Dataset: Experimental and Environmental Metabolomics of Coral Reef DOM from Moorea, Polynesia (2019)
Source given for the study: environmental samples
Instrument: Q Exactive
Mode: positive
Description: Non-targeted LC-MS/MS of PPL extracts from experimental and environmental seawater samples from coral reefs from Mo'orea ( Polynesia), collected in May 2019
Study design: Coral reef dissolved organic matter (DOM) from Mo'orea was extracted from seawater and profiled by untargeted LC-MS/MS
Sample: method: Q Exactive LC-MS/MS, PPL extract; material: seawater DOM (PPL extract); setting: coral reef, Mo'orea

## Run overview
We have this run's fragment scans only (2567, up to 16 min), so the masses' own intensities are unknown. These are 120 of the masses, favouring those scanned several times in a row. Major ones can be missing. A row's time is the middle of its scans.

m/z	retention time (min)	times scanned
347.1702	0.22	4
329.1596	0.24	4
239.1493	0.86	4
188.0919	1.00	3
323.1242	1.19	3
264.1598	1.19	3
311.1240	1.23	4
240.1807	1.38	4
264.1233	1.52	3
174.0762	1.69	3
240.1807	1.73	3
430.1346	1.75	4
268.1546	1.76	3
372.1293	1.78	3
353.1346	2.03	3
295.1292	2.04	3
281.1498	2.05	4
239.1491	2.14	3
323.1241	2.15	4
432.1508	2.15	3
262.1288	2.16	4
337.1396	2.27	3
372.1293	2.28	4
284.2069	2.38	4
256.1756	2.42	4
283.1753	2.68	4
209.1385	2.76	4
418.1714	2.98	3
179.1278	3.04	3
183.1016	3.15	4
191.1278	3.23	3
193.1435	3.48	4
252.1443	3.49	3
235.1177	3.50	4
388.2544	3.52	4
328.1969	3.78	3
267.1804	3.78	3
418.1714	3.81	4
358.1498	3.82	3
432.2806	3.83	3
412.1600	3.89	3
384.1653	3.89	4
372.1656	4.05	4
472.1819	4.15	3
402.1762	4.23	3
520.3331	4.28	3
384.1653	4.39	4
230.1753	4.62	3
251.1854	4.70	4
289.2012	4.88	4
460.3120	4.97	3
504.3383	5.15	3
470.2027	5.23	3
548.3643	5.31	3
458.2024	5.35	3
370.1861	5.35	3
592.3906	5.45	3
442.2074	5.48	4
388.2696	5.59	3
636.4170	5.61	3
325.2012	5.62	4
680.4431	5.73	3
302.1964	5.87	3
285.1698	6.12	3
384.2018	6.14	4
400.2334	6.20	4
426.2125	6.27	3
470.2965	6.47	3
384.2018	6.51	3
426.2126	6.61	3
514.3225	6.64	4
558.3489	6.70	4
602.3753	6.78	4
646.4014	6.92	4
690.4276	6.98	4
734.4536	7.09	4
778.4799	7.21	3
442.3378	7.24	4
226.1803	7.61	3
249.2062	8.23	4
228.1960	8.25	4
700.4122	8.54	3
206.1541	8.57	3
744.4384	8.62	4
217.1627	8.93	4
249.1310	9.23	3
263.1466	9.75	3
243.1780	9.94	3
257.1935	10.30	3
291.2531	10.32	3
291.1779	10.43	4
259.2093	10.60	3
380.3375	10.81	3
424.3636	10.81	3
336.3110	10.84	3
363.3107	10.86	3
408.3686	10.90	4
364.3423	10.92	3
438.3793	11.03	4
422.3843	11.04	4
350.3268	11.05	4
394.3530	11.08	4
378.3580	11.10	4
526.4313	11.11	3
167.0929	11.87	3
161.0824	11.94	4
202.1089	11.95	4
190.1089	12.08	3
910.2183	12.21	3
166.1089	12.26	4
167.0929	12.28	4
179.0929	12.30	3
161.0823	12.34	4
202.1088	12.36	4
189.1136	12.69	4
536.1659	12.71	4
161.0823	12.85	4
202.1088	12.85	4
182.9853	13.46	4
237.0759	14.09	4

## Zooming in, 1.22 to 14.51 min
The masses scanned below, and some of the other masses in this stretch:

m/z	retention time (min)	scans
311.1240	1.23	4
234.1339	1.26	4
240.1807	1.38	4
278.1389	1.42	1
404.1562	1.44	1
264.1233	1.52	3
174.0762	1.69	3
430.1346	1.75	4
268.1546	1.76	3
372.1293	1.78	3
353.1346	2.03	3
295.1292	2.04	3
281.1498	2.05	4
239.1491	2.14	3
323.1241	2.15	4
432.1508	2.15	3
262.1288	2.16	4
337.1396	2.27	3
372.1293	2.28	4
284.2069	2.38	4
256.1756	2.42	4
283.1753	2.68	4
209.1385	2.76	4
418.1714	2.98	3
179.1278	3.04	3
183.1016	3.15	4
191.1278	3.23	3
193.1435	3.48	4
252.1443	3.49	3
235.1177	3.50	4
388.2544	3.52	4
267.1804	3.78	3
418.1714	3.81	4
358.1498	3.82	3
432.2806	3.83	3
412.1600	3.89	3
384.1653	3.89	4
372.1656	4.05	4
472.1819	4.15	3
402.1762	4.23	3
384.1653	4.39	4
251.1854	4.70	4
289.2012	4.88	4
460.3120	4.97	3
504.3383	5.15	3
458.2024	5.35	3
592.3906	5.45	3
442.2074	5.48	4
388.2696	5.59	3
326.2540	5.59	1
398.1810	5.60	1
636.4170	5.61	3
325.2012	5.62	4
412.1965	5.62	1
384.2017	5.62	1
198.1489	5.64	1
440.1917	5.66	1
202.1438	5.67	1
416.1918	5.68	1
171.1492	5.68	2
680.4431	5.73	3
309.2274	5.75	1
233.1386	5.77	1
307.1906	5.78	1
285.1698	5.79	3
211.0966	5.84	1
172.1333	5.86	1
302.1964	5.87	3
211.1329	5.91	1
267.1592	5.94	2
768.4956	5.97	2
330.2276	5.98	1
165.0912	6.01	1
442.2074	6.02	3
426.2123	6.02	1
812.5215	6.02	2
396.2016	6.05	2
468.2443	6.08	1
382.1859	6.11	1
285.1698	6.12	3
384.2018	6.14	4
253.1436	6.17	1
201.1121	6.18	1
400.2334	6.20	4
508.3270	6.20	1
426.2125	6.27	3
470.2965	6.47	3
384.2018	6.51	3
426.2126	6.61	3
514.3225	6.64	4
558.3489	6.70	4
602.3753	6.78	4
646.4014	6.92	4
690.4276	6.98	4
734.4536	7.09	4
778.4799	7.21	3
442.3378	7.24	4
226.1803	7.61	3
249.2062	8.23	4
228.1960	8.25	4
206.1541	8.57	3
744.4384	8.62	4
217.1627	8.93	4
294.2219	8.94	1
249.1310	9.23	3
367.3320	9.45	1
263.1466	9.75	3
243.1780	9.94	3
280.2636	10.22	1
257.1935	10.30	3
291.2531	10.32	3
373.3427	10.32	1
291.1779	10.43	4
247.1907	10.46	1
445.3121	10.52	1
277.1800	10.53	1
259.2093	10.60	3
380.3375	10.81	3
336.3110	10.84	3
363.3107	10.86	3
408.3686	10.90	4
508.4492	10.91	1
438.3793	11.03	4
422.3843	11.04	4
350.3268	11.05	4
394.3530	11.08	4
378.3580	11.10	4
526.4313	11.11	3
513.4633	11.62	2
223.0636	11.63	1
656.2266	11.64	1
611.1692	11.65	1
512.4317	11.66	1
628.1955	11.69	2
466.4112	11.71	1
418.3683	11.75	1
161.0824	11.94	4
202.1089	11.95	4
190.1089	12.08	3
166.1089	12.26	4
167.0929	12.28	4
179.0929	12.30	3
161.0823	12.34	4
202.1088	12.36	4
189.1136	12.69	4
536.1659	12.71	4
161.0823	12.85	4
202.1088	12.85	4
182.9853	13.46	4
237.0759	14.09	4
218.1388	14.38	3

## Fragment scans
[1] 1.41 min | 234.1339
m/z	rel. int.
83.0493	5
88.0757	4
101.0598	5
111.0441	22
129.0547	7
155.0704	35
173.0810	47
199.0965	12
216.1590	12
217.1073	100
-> Composition C10H20NO5+; not identified further. Confidence 1.00.
Peak formulas, by exact mass:
83.0493 C5H7O+ (C5H13NO4 lost)
101.0598 C5H9O2+ (C5H11NO3 lost)
111.0441 C6H7O2+
129.0547 C6H9O3+ (C4H11NO2 lost)
155.0704 C8H11O3+
173.0810 C8H13O4+ (C2H7NO lost)
199.0965 C10H15O4+ (H2O + NH3 lost)
217.1073 C10H17O5+ (NH3 lost)

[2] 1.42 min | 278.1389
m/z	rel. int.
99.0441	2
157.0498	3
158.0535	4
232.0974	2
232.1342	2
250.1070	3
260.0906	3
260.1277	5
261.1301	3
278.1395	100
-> Composition C15H20NO4+; not identified further. Confidence 0.99.
Peak formulas, by exact mass:
99.0441 C5H7O2+ (C10H13NO2 lost)
157.0498 C7H9O4+ (C8H11N lost)
232.0974 C13H14NO3+ (C2H6O lost)
232.1342 C14H18NO2+ (CH2O2 lost)
250.1070 C13H16NO4+ (C2H4 lost)
260.1277 C15H18NO3+ (H2O lost)
278.1395 C15H20NO4+ precursor

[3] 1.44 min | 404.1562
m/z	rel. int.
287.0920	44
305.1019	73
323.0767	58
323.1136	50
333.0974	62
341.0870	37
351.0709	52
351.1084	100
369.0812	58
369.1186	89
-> C17H26NO10+; most likely C17H22O10 as [M+NH4]+. No structure assigned. Confidence 0.94.
Peak formulas, by exact mass:
287.0920 C16H15O5+
305.1019 C16H17O6+
323.0767 C15H15O8+
323.1136 C16H19O7+
333.0974 C17H17O7+
341.0870 C15H17O9+
351.1084 C17H19O8+ (2 H2O + NH3 lost)
369.1186 C17H21O9+ (H2O + NH3 lost)

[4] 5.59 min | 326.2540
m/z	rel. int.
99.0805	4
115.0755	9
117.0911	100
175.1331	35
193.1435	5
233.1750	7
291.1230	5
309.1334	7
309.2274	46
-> C15H36NO6+; most likely C15H32O6 as [M+NH4]+. No structure assigned. Confidence 1.00. Likely class: Organooxygen compounds.
Peak formulas, by exact mass:
99.0805 C6H11O+
115.0755 C6H11O2+
117.0911 C6H13O2+
175.1331 C9H19O3+
193.1435 C9H21O4+ (C6H15NO2 lost)
233.1750 C12H25O4+
309.2274 C15H33O6+ (NH3 lost)

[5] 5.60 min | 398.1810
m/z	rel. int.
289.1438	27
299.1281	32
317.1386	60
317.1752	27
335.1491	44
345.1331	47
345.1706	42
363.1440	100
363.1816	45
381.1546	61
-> C19H28NO8+; most likely C19H24O8 as [M+NH4]+. No structure assigned. Confidence 0.98.
Peak formulas, by exact mass:
289.1438 C17H21O4+ (C2H7NO4 lost)
299.1281 C18H19O4+
317.1386 C18H21O5+
335.1491 C18H23O6+ (CH5NO2 lost)
345.1331 C19H21O6+ (2 H2O + NH3 lost)
363.1440 C19H23O7+ (H2O + NH3 lost)
381.1546 C19H25O8+ (NH3 lost)

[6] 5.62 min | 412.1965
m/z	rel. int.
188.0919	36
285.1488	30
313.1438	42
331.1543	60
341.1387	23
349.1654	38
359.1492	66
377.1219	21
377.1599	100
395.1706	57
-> Composition C20H30NO8+; not identified further. Confidence 1.00.
Peak formulas, by exact mass:
188.0919 C8H14NO4+
285.1488 C18H21O3+
313.1438 C19H21O4+
331.1543 C19H23O5+
341.1387 C20H21O5+
349.1654 C19H25O6+ (CH5NO2 lost)
359.1492 C20H23O6+ (2 H2O + NH3 lost)
377.1599 C20H25O7+ (H2O + NH3 lost)
395.1706 C20H27O8+ (NH3 lost)

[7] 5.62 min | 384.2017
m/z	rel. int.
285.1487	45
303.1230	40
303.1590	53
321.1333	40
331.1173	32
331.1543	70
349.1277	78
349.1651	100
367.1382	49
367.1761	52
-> C19H30NO7+; most likely C19H26O7 as [M+NH4]+. No structure assigned. Confidence 0.97.
Peak formulas, by exact mass:
285.1487 C18H21O3+
303.1230 C17H19O5+
303.1590 C18H23O4+
321.1333 C17H21O6+
331.1543 C19H23O5+ (2 H2O + NH3 lost)
349.1651 C19H25O6+ (H2O + NH3 lost)
367.1761 C19H27O7+ (NH3 lost)

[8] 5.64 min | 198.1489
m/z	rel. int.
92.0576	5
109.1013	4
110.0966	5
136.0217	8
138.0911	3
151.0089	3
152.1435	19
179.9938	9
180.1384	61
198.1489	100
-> Composition C11H20NO2+; not identified further. Confidence 1.00.
Peak formulas, by exact mass:
109.1013 C8H13+ (C3H7NO2 lost)
110.0966 C7H12N+ (C4H8O2 lost)
138.0911 C8H12NO+ (C3H8O lost)
152.1435 C10H18N+ (CH2O2 lost)
180.1384 C11H18NO+ (H2O lost)
198.1489 C11H20NO2+ precursor

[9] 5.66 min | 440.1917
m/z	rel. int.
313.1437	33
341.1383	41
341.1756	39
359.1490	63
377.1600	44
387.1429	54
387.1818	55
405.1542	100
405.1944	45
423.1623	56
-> C21H30NO9+; most likely C21H26O9 as [M+NH4]+. No structure assigned. Confidence 0.96.
Peak formulas, by exact mass:
313.1437 C19H21O4+
341.1383 C20H21O5+
359.1490 C20H23O6+
377.1600 C20H25O7+ (CH5NO2 lost)
405.1542 C21H25O8+ (H2O + NH3 lost)

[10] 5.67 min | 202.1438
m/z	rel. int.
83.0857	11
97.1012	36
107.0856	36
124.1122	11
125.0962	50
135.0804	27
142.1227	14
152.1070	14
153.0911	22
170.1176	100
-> Composition C10H20NO3+; not identified further. Confidence 1.00. Likely class: Fatty Acyls.
Peak formulas, by exact mass:
83.0857 C6H11+ (C4H9NO3 lost)
97.1012 C7H13+ (C3H7NO3 lost)
107.0856 C8H11+
124.1122 C8H14N+ (C2H6O3 lost)
125.0962 C8H13O+ (C2H7NO2 lost)
135.0804 C9H11O+
142.1227 C8H16NO+ (C2H4O2 lost)
152.1070 C9H14NO+
153.0911 C9H13O2+
170.1176 C9H16NO2+ (CH4O lost)

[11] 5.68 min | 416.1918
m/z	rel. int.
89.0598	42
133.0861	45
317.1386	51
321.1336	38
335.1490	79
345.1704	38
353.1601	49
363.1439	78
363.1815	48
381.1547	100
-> C19H30NO9+; most likely C19H26O9 as [M+NH4]+. No structure assigned. Confidence 0.94.
Peak formulas, by exact mass:
89.0598 C4H9O2+
133.0861 C6H13O3+
317.1386 C18H21O5+
321.1336 C17H21O6+
335.1490 C18H23O6+
353.1601 C18H25O7+ (CH5NO2 lost)
363.1439 C19H23O7+ (2 H2O + NH3 lost)
381.1547 C19H25O8+ (H2O + NH3 lost)

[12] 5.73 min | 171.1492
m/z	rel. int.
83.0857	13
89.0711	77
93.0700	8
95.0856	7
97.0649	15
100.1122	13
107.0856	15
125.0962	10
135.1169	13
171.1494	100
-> C9H19N2O+; most likely C9H18N2O as [M+H]+. No structure assigned. Confidence 0.91.
Peak formulas, by exact mass:
83.0857 C6H11+ (C3H8N2O lost)
89.0711 C3H9N2O+ (C6H10 lost)
93.0700 C7H9+
95.0856 C7H11+ (C2H8N2O lost)
97.0649 C6H9O+ (C3H10N2 lost)
100.1122 C6H14N+ (C3H5NO lost)
107.0856 C8H11+
125.0962 C8H13O+ (CH6N2 lost)
171.1494 C9H19N2O+ precursor

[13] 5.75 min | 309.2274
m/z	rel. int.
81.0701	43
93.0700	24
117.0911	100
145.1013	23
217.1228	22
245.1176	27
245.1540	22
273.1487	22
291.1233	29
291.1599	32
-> C15H33O6+; most likely C15H32O6 as [M+H]+. No structure assigned. Confidence 0.96.
Peak formulas, by exact mass:
81.0701 C6H9+
93.0700 C7H9+
117.0911 C6H13O2+ (C9H20O4 lost)
145.1013 C11H13+

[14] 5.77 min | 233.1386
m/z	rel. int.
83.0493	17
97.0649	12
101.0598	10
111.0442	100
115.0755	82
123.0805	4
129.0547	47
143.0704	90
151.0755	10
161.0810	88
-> C11H21O5+; most likely C11H20O5 as [M+H]+. No structure assigned. Confidence 1.00.
Peak formulas, by exact mass:
83.0493 C5H7O+ (C6H14O4 lost)
97.0649 C6H9O+ (C5H12O4 lost)
101.0598 C5H9O2+ (C6H12O3 lost)
111.0442 C6H7O2+
115.0755 C6H11O2+ (C5H10O3 lost)
123.0805 C8H11O+
129.0547 C6H9O3+ (C5H12O2 lost)
143.0704 C7H11O3+ (C4H10O2 lost)
151.0755 C9H11O2+
161.0810 C7H13O4+ (C4H8O lost)
Chance of each structure for C11H20O5 [M+H]+:
6-O-(4-hydroxybutyl) 1-O-methyl hexanedioate, COC(=O)CCCCC(=O)OCCCCO, p=0.15
7-(4-hydroxybutoxy)-7-oxoheptanoic acid, O=C(O)CCCCCC(=O)OCCCCO, p=0.15
neopentyl glycol adipate, CC(C)(CO)COC(=O)CCCCC(=O)O, p=0.03
none of these, p=0.67

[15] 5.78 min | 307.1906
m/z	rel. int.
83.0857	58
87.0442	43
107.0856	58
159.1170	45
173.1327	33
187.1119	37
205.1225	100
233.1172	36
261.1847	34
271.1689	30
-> Composition C18H27O4+; not identified further. Confidence 1.00.
Peak formulas, by exact mass:
83.0857 C6H11+
87.0442 C4H7O2+
107.0856 C8H11+
159.1170 C12H15+ (C6H12O4 lost)
173.1327 C13H17+ (C5H10O4 lost)
187.1119 C13H15O+ (C5H12O3 lost)
205.1225 C13H17O2+ (C5H10O2 lost)
233.1172 C14H17O3+ (C4H10O lost)
261.1847 C17H25O2+ (CH2O2 lost)
271.1689 C18H23O2+ (2 H2O lost)

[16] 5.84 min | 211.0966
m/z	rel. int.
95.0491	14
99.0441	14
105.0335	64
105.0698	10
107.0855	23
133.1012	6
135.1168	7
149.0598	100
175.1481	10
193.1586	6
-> C11H15O4+; most likely C11H14O4 as [M+H]+. No structure assigned. Confidence 1.00. Likely class: Benzene and substituted derivatives.
Peak formulas, by exact mass:
95.0491 C6H7O+ (C5H8O3 lost)
99.0441 C5H7O2+ (C6H8O2 lost)
105.0335 C7H5O+ (C4H10O3 lost)
105.0698 C8H9+ (C3H6O4 lost)
107.0855 C8H11+ (C3H4O4 lost)
133.1012 C10H13+ (CH2O4 lost)
149.0598 C9H9O2+ (C2H6O2 lost)
Chance of each structure for C11H14O4 [M+H]+:
2-(2-Hydroxyethoxy)ethyl benzoate, O=C(OCCOCCO)c1ccccc1, p=0.37
none of these, p=0.63

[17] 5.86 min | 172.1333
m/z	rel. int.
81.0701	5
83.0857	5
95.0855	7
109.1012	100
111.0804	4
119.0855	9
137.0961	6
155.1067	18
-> C9H18NO2+; most likely C9H14O2 as [M+NH4]+. No structure assigned. Confidence 0.83.
Peak formulas, by exact mass:
81.0701 C6H9+ (C3H9NO2 lost)
83.0857 C6H11+ (C3H7NO2 lost)
95.0855 C7H11+ (C2H7NO2 lost)
109.1012 C8H13+ (CH5NO2 lost)
111.0804 C7H11O+ (C2H7NO lost)
119.0855 C9H11+ (2 H2O + NH3 lost)
137.0961 C9H13O+ (H2O + NH3 lost)
155.1067 C9H15O2+ (NH3 lost)

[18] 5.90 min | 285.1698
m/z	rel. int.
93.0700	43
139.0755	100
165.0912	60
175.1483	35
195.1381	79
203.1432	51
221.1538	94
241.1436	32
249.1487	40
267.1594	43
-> Composition C15H25O5+; not identified further. Confidence 1.00.
Peak formulas, by exact mass:
93.0700 C7H9+ (C8H16O5 lost)
139.0755 C8H11O2+ (C7H14O3 lost)
165.0912 C10H13O2+ (C5H12O3 lost)
175.1483 C13H19+ (C2H6O5 lost)
195.1381 C12H19O2+ (C3H6O3 lost)
203.1432 C14H19O+
221.1538 C14H21O2+ (CH2O2 + H2O lost)
241.1436 C13H21O4+ (C2H4O lost)
249.1487 C15H21O3+ (2 H2O lost)
267.1594 C15H23O4+ (H2O lost)

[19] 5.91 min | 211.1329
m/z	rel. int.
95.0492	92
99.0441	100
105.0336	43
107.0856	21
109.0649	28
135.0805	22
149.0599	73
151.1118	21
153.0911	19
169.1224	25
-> Composition C12H19O3+; not identified further. Confidence 1.00.
Peak formulas, by exact mass:
95.0492 C6H7O+ (C6H12O2 lost)
99.0441 C5H7O2+ (C7H12O lost)
105.0336 C7H5O+
107.0856 C8H11+ (C4H8O3 lost)
109.0649 C7H9O+ (C5H10O2 lost)
135.0805 C9H11O+ (C3H8O2 lost)
149.0599 C9H9O2+
151.1118 C10H15O+ (C2H4O2 lost)
153.0911 C9H13O2+ (C3H6O lost)
169.1224 C10H17O2+ (C2H2O lost)

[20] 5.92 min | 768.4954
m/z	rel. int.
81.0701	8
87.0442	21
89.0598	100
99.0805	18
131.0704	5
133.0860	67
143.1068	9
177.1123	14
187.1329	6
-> C34H74NO17+; most likely C34H70O17 as [M+NH4]+. No structure assigned. Confidence 0.92. Likely class: Organooxygen compounds.
Peak formulas, by exact mass:
81.0701 C6H9+
87.0442 C4H7O2+
89.0598 C4H9O2+
99.0805 C6H11O+
131.0704 C6H11O3+
133.0860 C6H13O3+
143.1068 C8H15O2+
177.1123 C8H17O4+
187.1329 C10H19O3+
Chance of each structure for C34H70O17 [M+NH4]+:
CCC(CO)(COCCOCCOCCOCCOCCOCCOCCO)COCCOCCOCCOCCOCCOCCOCCO (in silico), p=0.07
CCC(COCCOCCOCCOCCO)(COCCOCCOCCOCCOCCO)COCCOCCOCCOCCOCCO (in silico), p=0.04
none of these, p=0.89

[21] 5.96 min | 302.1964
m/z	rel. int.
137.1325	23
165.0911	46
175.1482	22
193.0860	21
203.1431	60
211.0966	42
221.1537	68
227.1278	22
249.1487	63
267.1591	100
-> C15H28NO5+; most likely C15H24O5 as [M+NH4]+. No structure assigned. Confidence 0.97.
Peak formulas, by exact mass:
137.1325 C10H17+ (C5H11NO5 lost)
165.0911 C10H13O2+
175.1482 C13H19+
203.1431 C14H19O+
221.1537 C14H21O2+
227.1278 C12H19O4+ (C3H9NO lost)
249.1487 C15H21O3+ (2 H2O + NH3 lost)
267.1591 C15H23O4+ (H2O + NH3 lost)

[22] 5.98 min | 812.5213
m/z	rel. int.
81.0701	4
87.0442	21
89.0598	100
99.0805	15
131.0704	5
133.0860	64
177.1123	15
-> C36H78NO18+; most likely C36H74O18 as [M+NH4]+. No structure assigned. Confidence 0.91. Likely class: Organooxygen compounds.
Peak formulas, by exact mass:
81.0701 C6H9+
87.0442 C4H7O2+
89.0598 C4H9O2+
99.0805 C6H11O+
131.0704 C6H11O3+
133.0860 C6H13O3+
177.1123 C8H17O4+

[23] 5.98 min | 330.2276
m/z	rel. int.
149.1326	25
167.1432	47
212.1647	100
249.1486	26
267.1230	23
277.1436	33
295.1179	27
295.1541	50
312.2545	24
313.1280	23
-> Composition C17H32NO5+; not identified further. Confidence 0.91.
Peak formulas, by exact mass:
149.1326 C11H17+ (C6H15NO5 lost)
167.1432 C11H19O+ (C6H13NO4 lost)
212.1647 C12H22NO2+ (C5H10O3 lost)
249.1486 C15H21O3+

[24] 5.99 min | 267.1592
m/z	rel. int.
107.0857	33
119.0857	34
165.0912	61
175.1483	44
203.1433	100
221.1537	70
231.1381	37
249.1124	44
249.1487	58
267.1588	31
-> Appears at about the same time as scan 21, and the two masses fit one molecule, C15H24O5, as [M+NH4]+ there and [M+H-H2O]+ here. So this ion is probably C15H23O4+.
Peak formulas, by exact mass:
107.0857 C8H11+ (C7H12O4 lost)
119.0857 C9H11+ (C6H12O4 lost)
165.0912 C10H13O2+ (C5H10O2 lost)
175.1483 C13H19+ (C2H4O4 lost)
203.1433 C14H19O+ (CH2O2 + H2O lost)
221.1537 C14H21O2+ (CH2O2 lost)
231.1381 C15H19O2+ (2 H2O lost)
249.1487 C15H21O3+ (H2O lost)
267.1588 C15H23O4+ precursor

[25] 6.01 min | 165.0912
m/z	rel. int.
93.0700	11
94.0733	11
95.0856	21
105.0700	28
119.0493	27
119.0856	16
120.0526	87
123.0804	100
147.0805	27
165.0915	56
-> Composition C10H13O2+; not identified further. Confidence 1.00.
Peak formulas, by exact mass:
93.0700 C7H9+ (C3H4O2 lost)
95.0856 C7H11+ (C3H2O2 lost)
105.0700 C8H9+ (C2H4O2 lost)
119.0493 C8H7O+ (C2H6O lost)
119.0856 C9H11+ (CH2O2 lost)
123.0804 C8H11O+ (C2H2O lost)
147.0805 C10H11O+ (H2O lost)
165.0915 C10H13O2+ precursor

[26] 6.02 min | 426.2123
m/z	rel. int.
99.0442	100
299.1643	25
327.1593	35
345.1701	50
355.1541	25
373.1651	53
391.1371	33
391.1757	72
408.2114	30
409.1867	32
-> C21H32NO8+; most likely C21H28O8 as [M+NH4]+. No structure assigned. Confidence 0.94.
Peak formulas, by exact mass:
99.0442 C5H7O2+
299.1643 C19H23O3+
327.1593 C20H23O4+
345.1701 C20H25O5+
355.1541 C21H23O5+
373.1651 C21H25O6+ (2 H2O + NH3 lost)
391.1757 C21H27O7+ (H2O + NH3 lost)
409.1867 C21H29O8+ (NH3 lost)

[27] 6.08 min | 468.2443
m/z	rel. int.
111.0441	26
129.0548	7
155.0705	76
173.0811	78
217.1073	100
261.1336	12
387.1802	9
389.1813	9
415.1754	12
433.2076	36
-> C20H38NO11+; most likely C20H34O11 as [M+NH4]+. No structure assigned. Confidence 0.93. Likely class: Carboxylic acids and derivatives.
Peak formulas, by exact mass:
111.0441 C6H7O2+
129.0548 C6H9O3+
155.0705 C8H11O3+
173.0811 C8H13O4+
217.1073 C10H17O5+
261.1336 C12H21O6+
389.1813 C18H29O9+
433.2076 C20H33O10+ (H2O + NH3 lost)
Chance of each structure for C20H34O11 [M+NH4]+:
O=C(O)CCCCC(=O)OCCOCCOCCOCCOC(=O)CCCCC(=O)O, p=0.07
O=C(CCCCC(=O)OCCOCCOC(=O)CCCCC(=O)OCCO)OCCO (in silico), p=0.05
none of these, p=0.88

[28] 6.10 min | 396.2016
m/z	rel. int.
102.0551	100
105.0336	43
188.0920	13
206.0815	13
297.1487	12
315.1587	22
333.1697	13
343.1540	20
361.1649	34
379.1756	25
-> Composition C20H30NO7+; not identified further. Confidence 1.00.
Peak formulas, by exact mass:
105.0336 C7H5O+
188.0920 C8H14NO4+
206.0815 C11H12NO3+ (C9H18O4 lost)
297.1487 C19H21O3+
315.1587 C19H23O4+
333.1697 C19H25O5+ (CH5NO2 lost)
343.1540 C20H23O5+ (2 H2O + NH3 lost)
361.1649 C20H25O6+ (H2O + NH3 lost)
379.1756 C20H27O7+ (NH3 lost)

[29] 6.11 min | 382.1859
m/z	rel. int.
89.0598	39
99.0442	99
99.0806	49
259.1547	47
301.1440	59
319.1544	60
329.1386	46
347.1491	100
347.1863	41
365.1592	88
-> Composition C19H28NO7+; not identified further. Confidence 1.00.
Peak formulas, by exact mass:
89.0598 C4H9O2+
99.0442 C5H7O2+
99.0806 C6H11O+
259.1547 C13H23O5+ (C6H5NO2 lost)
301.1440 C18H21O4+
319.1544 C18H23O5+ (CH5NO2 lost)
329.1386 C19H21O5+ (2 H2O + NH3 lost)
347.1491 C19H23O6+ (H2O + NH3 lost)
365.1592 C19H25O7+ (NH3 lost)

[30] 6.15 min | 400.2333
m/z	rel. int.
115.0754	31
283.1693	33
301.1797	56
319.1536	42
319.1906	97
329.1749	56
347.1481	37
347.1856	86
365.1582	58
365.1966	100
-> C20H34NO7+; most likely C20H30O7 as [M+NH4]+. No structure assigned. Confidence 0.91.
Peak formulas, by exact mass:
115.0754 C6H11O2+
283.1693 C19H23O2+
301.1797 C19H25O3+
319.1536 C18H23O5+
319.1906 C19H27O4+
329.1749 C20H25O4+
347.1856 C20H27O5+ (2 H2O + NH3 lost)
365.1966 C20H29O6+ (H2O + NH3 lost)

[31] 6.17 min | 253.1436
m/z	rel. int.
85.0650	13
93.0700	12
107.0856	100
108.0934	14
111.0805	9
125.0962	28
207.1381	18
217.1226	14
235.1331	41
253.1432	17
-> C14H21O4+; most likely C14H20O4 as [M+H]+. No structure assigned. Confidence 0.73.
Peak formulas, by exact mass:
85.0650 C5H9O+ (C9H12O3 lost)
93.0700 C7H9+ (C7H12O4 lost)
107.0856 C8H11+ (C6H10O4 lost)
111.0805 C7H11O+ (C7H10O3 lost)
125.0962 C8H13O+ (C6H8O3 lost)
207.1381 C13H19O2+ (CH2O2 lost)
217.1226 C14H17O2+ (2 H2O lost)
235.1331 C14H19O3+ (H2O lost)
253.1432 C14H21O4+ precursor

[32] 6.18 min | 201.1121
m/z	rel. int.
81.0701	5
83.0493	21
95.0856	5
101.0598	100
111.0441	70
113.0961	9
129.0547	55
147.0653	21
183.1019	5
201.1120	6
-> Composition C10H17O4+; not identified further. Confidence 1.00.
Peak formulas, by exact mass:
81.0701 C6H9+ (C4H8O4 lost)
83.0493 C5H7O+ (C5H10O3 lost)
95.0856 C7H11+ (C3H6O4 lost)
101.0598 C5H9O2+ (C5H8O2 lost)
111.0441 C6H7O2+ (C4H10O2 lost)
113.0961 C7H13O+ (C3H4O3 lost)
129.0547 C6H9O3+ (C4H8O lost)
147.0653 C6H11O4+ (C4H6 lost)
183.1019 C10H15O3+ (H2O lost)
201.1120 C10H17O4+ precursor

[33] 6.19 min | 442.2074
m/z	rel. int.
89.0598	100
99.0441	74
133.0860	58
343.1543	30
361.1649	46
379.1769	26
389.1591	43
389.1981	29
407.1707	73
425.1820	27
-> C21H32NO9+; most likely C21H28O9 as [M+NH4]+. No structure assigned. Confidence 0.98.
Peak formulas, by exact mass:
89.0598 C4H9O2+
99.0441 C5H7O2+
133.0860 C6H13O3+
343.1543 C20H23O5+
361.1649 C20H25O6+
389.1591 C21H25O7+ (2 H2O + NH3 lost)
407.1707 C21H27O8+ (H2O + NH3 lost)
425.1820 C21H29O9+ (NH3 lost)

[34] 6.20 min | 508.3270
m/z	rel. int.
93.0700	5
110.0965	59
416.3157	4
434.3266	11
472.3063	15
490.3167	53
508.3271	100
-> Composition C28H46NO7+; not identified further. Confidence 1.00.
Peak formulas, by exact mass:
93.0700 C7H9+
110.0965 C7H12N+
416.3157 C26H42NO3+ (C2H4O4 lost)
434.3266 C26H44NO4+ (C2H2O3 lost)
472.3063 C28H42NO5+ (2 H2O lost)
490.3167 C28H44NO6+ (H2O lost)
508.3271 C28H46NO7+ precursor

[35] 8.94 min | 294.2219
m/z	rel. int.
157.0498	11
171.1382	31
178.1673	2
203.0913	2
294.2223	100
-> No confident formula. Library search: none.

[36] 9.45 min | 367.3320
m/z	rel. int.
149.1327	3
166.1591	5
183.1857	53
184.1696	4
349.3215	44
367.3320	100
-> [M+H]+ of C22H42N2O2, probably 1,13-diazacyclotetracosane-2,14-dione, O=C1CCCCCCCCCCNC(=O)CCCCCCCCCCN1. Confidence 0.77. Likely class: Lactams.
Peak formulas, by exact mass:
149.1327 C11H17+
166.1591 C11H20N+
183.1857 C11H23N2+ (C11H20O2 lost)
184.1696 C11H22NO+ (C11H21NO lost)
349.3215 C22H41N2O+ (H2O lost)
367.3320 C22H43N2O2+ precursor
Chance of each structure for C22H42N2O2 [M+H]+:
1,13-diazacyclotetracosane-2,14-dione, O=C1CCCCCCCCCCNC(=O)CCCCCCCCCCN1, p=0.77
none of these, p=0.23

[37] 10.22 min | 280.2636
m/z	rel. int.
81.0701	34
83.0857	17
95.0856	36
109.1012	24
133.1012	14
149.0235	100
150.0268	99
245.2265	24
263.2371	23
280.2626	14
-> Ion formula probably C18H34NO+. Confidence 0.54.
Peak formulas, by exact mass:
81.0701 C6H9+ (C12H25NO lost)
83.0857 C6H11+ (C12H23NO lost)
95.0856 C7H11+ (C11H23NO lost)
109.1012 C8H13+ (C10H21NO lost)
133.1012 C10H13+
245.2265 C18H29+ (H2O + NH3 lost)
263.2371 C18H31O+ (NH3 lost)
280.2626 C18H34NO+ precursor

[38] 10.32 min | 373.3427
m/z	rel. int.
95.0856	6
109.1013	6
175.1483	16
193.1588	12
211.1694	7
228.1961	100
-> Formula candidates: C21H45N2O3+, score 0.57. Under C21H45N2O3+: assigned ions: 228.1961 C13H26NO2+, 193.1588 C13H21O+, 175.1483 C13H19+, 109.1013 C8H13+, 95.0856 C7H11+. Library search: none.

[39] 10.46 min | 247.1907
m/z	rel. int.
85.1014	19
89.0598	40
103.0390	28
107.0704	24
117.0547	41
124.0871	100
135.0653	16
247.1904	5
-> C13H27O4+; most likely C13H26O4 as [M+H]+. No structure assigned. Confidence 0.89.
Peak formulas, by exact mass:
85.1014 C6H13+ (C7H14O4 lost)
89.0598 C4H9O2+ (C9H18O2 lost)
103.0390 C4H7O3+ (C9H20O lost)
107.0704 C4H11O3+ (C9H16O lost)
117.0547 C5H9O3+ (C8H18O lost)
135.0653 C5H11O4+ (C8H16 lost)
247.1904 C13H27O4+ precursor

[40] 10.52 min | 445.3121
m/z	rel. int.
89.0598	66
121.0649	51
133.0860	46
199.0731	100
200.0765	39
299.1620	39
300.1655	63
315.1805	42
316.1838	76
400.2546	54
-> Mass differences fit C2H7N to 400.2546. Small ions: 133.0860 C6H13O3+, 121.0649 C8H9O+, 89.0598 C4H9O2+. No confident formula. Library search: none.

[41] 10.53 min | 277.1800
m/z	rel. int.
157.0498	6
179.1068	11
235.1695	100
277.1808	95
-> C17H25O3+; most likely C17H24O3 as [M+H]+. No structure assigned. Confidence 0.73.
Peak formulas, by exact mass:
179.1068 C11H15O2+ (C6H10O lost)
235.1695 C15H23O2+ (C2H2O lost)
277.1808 C17H25O3+ precursor
Chance of each structure for C17H24O3 [M+H]+:
(3,6-ditert-butyl-2-formylphenyl) acetate, CC(=O)Oc1c(C(C)(C)C)ccc(C(C)(C)C)c1C=O, p=0.09
(2,6-ditert-butyl-4-formylphenyl) acetate, CC(=O)Oc1c(C(C)(C)C)cc(C=O)cc1C(C)(C)C, p=0.04
CC(=O)OC=C1C=C(C(C)(C)C)C(=O)C(C(C)(C)C)=C1, p=0.03
none of these, p=0.84

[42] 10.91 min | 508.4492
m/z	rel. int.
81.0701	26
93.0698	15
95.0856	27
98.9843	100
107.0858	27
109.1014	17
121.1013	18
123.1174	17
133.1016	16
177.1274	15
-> Formula candidates: C28H63NO4P+, score 0.89. Under C28H63NO4P+: fragment formulas: 177.1274 C12H17O+, 133.1016 C10H13+, 123.1174 C9H15+, 121.1013 C9H13+, 109.1014 C8H13+, 107.0858 C8H11+, 98.9843 H4O4P+, 95.0856 C7H11+, 93.0698 C7H9+, 81.0701 C6H9+. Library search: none.

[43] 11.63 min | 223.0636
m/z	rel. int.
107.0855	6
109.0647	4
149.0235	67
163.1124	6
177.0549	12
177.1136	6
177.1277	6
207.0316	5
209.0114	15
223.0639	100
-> Small ions: 109.0647 C7H9O+, 107.0855 C8H11+. No confident formula. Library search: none.

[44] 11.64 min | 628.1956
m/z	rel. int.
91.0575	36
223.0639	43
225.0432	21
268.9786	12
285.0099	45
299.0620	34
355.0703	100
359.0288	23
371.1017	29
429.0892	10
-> Reads as siloxane background ion. Confidence 0.95.

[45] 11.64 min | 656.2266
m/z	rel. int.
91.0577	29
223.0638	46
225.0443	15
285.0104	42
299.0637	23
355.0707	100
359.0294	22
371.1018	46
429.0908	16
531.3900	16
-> Reads as siloxane background ion. Confidence 0.95.

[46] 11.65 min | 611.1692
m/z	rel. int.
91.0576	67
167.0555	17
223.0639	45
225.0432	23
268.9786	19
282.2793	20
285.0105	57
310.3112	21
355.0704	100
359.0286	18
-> Reads as siloxane background ion. Confidence 0.95.

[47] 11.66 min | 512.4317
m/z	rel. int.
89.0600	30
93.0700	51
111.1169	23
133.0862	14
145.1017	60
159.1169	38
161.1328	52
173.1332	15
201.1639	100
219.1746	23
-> Composition C30H58NO5+; not identified further. A better scan would help confirm this. Confidence 0.92.
Peak formulas, by exact mass:
93.0700 C7H9+
111.1169 C8H15+
145.1017 C11H13+
159.1169 C12H15+
161.1328 C12H17+
173.1332 C13H17+
201.1639 C15H21+
219.1746 C15H23O+

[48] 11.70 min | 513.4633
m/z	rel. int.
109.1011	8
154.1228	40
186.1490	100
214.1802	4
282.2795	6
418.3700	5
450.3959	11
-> Ion formula probably C30H61N2O4+. Confidence 0.85.
Peak formulas, by exact mass:
109.1011 C8H13+
154.1228 C9H16NO+
186.1490 C10H20NO2+
214.1802 C12H24NO2+
282.2795 C18H36NO+
450.3959 C28H52NO3+

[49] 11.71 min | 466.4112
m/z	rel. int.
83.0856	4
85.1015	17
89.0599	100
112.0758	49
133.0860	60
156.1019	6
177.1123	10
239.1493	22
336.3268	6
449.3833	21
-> Composition C25H56NO6+; not identified further. A better scan would help confirm this. Confidence 0.94.
Peak formulas, by exact mass:
83.0856 C6H11+
85.1015 C6H13+
156.1019 C8H14NO2+
239.1493 C10H23O6+
336.3268 C22H42NO+
449.3833 C25H53O6+ (NH3 lost)

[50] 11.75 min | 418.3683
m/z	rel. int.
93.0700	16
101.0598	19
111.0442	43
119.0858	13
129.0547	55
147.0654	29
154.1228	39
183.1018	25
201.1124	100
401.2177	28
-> Composition C27H48NO2+; not identified further. This ion alone may not settle the call. Much of the strong signal is not assigned to this ion.

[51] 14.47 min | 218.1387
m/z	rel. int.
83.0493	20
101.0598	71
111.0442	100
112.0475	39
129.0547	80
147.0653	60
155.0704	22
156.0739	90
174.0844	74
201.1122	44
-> Composition C10H20NO4+; not identified further. Confidence 0.99.
Peak formulas, by exact mass:
83.0493 C5H7O+ (C5H13NO3 lost)
101.0598 C5H9O2+ (C5H11NO2 lost)
111.0442 C6H7O2+
129.0547 C6H9O3+ (C4H11NO lost)
147.0653 C6H11O4+ (C4H9N lost)
155.0704 C8H11O3+
201.1122 C10H17O4+ (NH3 lost)

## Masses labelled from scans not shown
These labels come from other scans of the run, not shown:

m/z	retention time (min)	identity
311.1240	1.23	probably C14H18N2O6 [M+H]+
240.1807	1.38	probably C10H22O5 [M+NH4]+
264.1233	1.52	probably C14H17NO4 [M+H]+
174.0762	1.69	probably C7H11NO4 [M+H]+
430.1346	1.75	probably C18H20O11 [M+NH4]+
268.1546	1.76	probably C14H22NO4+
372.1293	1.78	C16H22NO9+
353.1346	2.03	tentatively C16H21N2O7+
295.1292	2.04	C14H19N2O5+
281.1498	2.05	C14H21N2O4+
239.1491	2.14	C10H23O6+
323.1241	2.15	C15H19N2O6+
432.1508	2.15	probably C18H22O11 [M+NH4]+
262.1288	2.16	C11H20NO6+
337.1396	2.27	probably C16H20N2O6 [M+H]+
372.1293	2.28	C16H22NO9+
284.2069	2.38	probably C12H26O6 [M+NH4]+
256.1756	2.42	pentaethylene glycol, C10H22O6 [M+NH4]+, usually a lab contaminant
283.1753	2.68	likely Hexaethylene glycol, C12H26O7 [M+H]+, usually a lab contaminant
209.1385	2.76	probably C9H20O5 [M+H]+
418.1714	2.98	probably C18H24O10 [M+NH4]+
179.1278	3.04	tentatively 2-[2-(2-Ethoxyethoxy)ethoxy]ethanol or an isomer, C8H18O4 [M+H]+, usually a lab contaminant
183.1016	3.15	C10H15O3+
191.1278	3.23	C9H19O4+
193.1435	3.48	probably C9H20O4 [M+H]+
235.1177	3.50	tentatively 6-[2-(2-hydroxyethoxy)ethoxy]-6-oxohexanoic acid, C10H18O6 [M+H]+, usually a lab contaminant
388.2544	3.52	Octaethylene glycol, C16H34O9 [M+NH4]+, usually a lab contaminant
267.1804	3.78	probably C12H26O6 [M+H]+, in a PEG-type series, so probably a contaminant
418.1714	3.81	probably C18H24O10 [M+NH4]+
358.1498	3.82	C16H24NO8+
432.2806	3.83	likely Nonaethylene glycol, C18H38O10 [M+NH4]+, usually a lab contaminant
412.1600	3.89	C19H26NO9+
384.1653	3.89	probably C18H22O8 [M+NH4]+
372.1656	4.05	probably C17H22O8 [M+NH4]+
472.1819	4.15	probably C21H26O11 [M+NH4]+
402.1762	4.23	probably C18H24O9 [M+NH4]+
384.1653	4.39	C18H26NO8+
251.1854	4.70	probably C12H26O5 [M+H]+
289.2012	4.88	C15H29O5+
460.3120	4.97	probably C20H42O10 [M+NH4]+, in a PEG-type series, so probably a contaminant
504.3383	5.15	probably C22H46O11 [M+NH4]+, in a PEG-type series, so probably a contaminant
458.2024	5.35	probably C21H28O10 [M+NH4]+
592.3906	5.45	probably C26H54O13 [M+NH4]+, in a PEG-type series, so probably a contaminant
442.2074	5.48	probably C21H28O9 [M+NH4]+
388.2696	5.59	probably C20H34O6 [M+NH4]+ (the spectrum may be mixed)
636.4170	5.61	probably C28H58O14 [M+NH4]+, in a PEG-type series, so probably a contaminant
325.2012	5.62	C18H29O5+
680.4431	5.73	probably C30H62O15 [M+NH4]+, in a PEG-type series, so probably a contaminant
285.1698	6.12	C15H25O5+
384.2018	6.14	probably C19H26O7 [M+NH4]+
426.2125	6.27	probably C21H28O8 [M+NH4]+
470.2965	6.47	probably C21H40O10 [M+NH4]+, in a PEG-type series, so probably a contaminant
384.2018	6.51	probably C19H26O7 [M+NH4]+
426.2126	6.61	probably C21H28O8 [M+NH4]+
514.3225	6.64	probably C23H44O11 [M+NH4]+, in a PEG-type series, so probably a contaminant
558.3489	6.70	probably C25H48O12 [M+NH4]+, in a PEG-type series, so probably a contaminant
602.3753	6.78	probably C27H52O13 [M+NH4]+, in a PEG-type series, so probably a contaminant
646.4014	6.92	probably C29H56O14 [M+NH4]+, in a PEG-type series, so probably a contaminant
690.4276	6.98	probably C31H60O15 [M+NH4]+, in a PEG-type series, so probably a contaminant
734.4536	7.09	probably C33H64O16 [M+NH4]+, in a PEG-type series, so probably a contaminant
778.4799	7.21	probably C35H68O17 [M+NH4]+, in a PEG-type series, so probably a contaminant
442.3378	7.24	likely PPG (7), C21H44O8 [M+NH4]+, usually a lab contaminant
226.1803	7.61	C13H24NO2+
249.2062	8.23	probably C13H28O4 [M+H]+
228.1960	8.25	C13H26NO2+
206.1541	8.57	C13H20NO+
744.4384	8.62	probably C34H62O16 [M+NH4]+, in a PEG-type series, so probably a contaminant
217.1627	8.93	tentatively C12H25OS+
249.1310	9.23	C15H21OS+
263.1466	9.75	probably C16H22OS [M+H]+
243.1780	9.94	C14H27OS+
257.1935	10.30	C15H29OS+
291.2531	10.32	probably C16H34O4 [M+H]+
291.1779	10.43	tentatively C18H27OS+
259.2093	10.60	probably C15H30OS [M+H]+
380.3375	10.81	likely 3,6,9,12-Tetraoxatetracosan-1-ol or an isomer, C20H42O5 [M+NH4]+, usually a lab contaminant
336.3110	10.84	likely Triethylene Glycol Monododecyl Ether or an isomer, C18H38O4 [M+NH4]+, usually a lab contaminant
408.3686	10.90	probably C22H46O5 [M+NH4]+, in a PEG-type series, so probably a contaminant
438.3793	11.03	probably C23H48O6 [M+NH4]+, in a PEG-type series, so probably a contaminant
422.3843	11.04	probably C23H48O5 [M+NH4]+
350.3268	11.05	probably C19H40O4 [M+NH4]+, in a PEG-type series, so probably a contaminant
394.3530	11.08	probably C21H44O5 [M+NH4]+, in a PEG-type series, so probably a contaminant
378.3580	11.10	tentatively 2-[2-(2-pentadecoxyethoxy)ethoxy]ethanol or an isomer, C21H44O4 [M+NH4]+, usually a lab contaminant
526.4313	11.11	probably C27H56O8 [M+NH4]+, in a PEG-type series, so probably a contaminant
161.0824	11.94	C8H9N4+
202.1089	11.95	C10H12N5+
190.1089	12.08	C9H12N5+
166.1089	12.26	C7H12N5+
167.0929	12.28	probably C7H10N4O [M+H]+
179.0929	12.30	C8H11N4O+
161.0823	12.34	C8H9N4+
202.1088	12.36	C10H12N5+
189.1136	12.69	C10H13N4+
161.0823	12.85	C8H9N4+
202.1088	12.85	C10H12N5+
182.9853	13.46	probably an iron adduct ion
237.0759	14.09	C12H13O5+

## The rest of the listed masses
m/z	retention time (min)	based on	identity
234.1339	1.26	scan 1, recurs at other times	C10H20NO5+ (perhaps background, or a peak's tail)
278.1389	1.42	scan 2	C15H20NO4+
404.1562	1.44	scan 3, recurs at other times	probably C17H22O10 [M+NH4]+ (perhaps background, or a peak's tail)
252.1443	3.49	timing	probably [M+NH4]+ of the molecule that gives 235.1177 (C10H18O6), usually a lab contaminant
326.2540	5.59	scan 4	probably C15H32O6 [M+NH4]+
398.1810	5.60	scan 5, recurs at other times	probably C19H24O8 [M+NH4]+ (perhaps background, or a peak's tail)
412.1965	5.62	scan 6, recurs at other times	C20H30NO8+ (perhaps background, or a peak's tail)
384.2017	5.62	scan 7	probably C19H26O7 [M+NH4]+
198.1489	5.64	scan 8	C11H20NO2+
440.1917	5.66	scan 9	probably C21H26O9 [M+NH4]+
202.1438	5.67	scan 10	C10H20NO3+
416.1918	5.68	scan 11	probably C19H26O9 [M+NH4]+
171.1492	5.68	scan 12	probably C9H18N2O [M+H]+
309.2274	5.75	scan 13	probably C15H32O6 [M+H]+
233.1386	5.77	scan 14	probably C11H20O5 [M+H]+
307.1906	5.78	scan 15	C18H27O4+
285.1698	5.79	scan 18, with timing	probably [M+H]+ of the molecule that gives 302.1964 (C15H24O5)
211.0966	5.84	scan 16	probably C11H14O4 [M+H]+
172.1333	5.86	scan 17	probably C9H14O2 [M+NH4]+
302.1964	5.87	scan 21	probably C15H24O5 [M+NH4]+
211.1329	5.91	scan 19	C12H19O3+
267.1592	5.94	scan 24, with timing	probably [M+H-H2O]+ of the molecule that gives 302.1964 (C15H24O5)
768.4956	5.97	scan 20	probably C34H70O17 [M+NH4]+, in a PEG-type series, so probably a contaminant
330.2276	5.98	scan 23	C17H32NO5+
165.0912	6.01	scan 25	C10H13O2+
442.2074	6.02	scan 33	probably C21H28O9 [M+NH4]+
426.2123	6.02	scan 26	probably C21H28O8 [M+NH4]+
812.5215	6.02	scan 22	probably C36H74O18 [M+NH4]+, in a PEG-type series, so probably a contaminant
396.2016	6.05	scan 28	C20H30NO7+
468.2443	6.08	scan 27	probably C20H34O11 [M+NH4]+
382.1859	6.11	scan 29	C19H28NO7+
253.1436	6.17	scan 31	probably C14H20O4 [M+H]+
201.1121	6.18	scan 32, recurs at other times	C10H17O4+ (perhaps background, or a peak's tail)
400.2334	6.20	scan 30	probably C20H30O7 [M+NH4]+
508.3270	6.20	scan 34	C28H46NO7+
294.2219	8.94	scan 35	unknown
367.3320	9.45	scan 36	likely 1,13-diazacyclotetracosane-2,14-dione, C22H42N2O2 [M+H]+, usually a lab contaminant
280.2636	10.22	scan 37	tentatively C18H34NO+
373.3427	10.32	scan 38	unknown
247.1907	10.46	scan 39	probably C13H26O4 [M+H]+
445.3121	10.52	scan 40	unknown
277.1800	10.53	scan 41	probably C17H24O3 [M+H]+
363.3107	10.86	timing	probably [M+H]+ of the molecule that gives 380.3375 (likely 3,6,9,12-Tetraoxatetracosan-1-ol or an isomer), usually a lab contaminant
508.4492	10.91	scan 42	unknown
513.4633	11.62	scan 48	tentatively C30H61N2O4+
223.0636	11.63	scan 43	unknown
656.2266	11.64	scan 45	probably a siloxane background ion
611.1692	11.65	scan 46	probably a siloxane background ion
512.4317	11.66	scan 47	probably C30H58NO5+
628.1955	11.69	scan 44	probably a siloxane background ion
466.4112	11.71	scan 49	probably C25H56NO6+
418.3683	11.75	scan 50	probably C27H48NO2+ (the spectrum may be mixed)
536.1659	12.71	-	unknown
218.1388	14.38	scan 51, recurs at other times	C10H20NO4+ (perhaps background, or a peak's tail)

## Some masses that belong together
- At 3.50 min, 2 masses probably come from one molecule, tentatively 6-[2-(2-hydroxyethoxy)ethoxy]-6-oxohexanoic acid (C10H18O6), usually a lab contaminant: 235.1177 [M+H]+ and 252.1443 [M+NH4]+.
- At 5.87 min, 3 masses probably come from one molecule, C15H24O5: 302.1964 [M+NH4]+, 285.1698 [M+H]+ and 267.1592 [M+H-H2O]+.
- At 10.81 min, 2 masses probably come from one molecule, likely 3,6,9,12-Tetraoxatetracosan-1-ol or an isomer (C20H42O5), usually a lab contaminant: 380.3375 [M+NH4]+ and 363.3107 [M+H]+.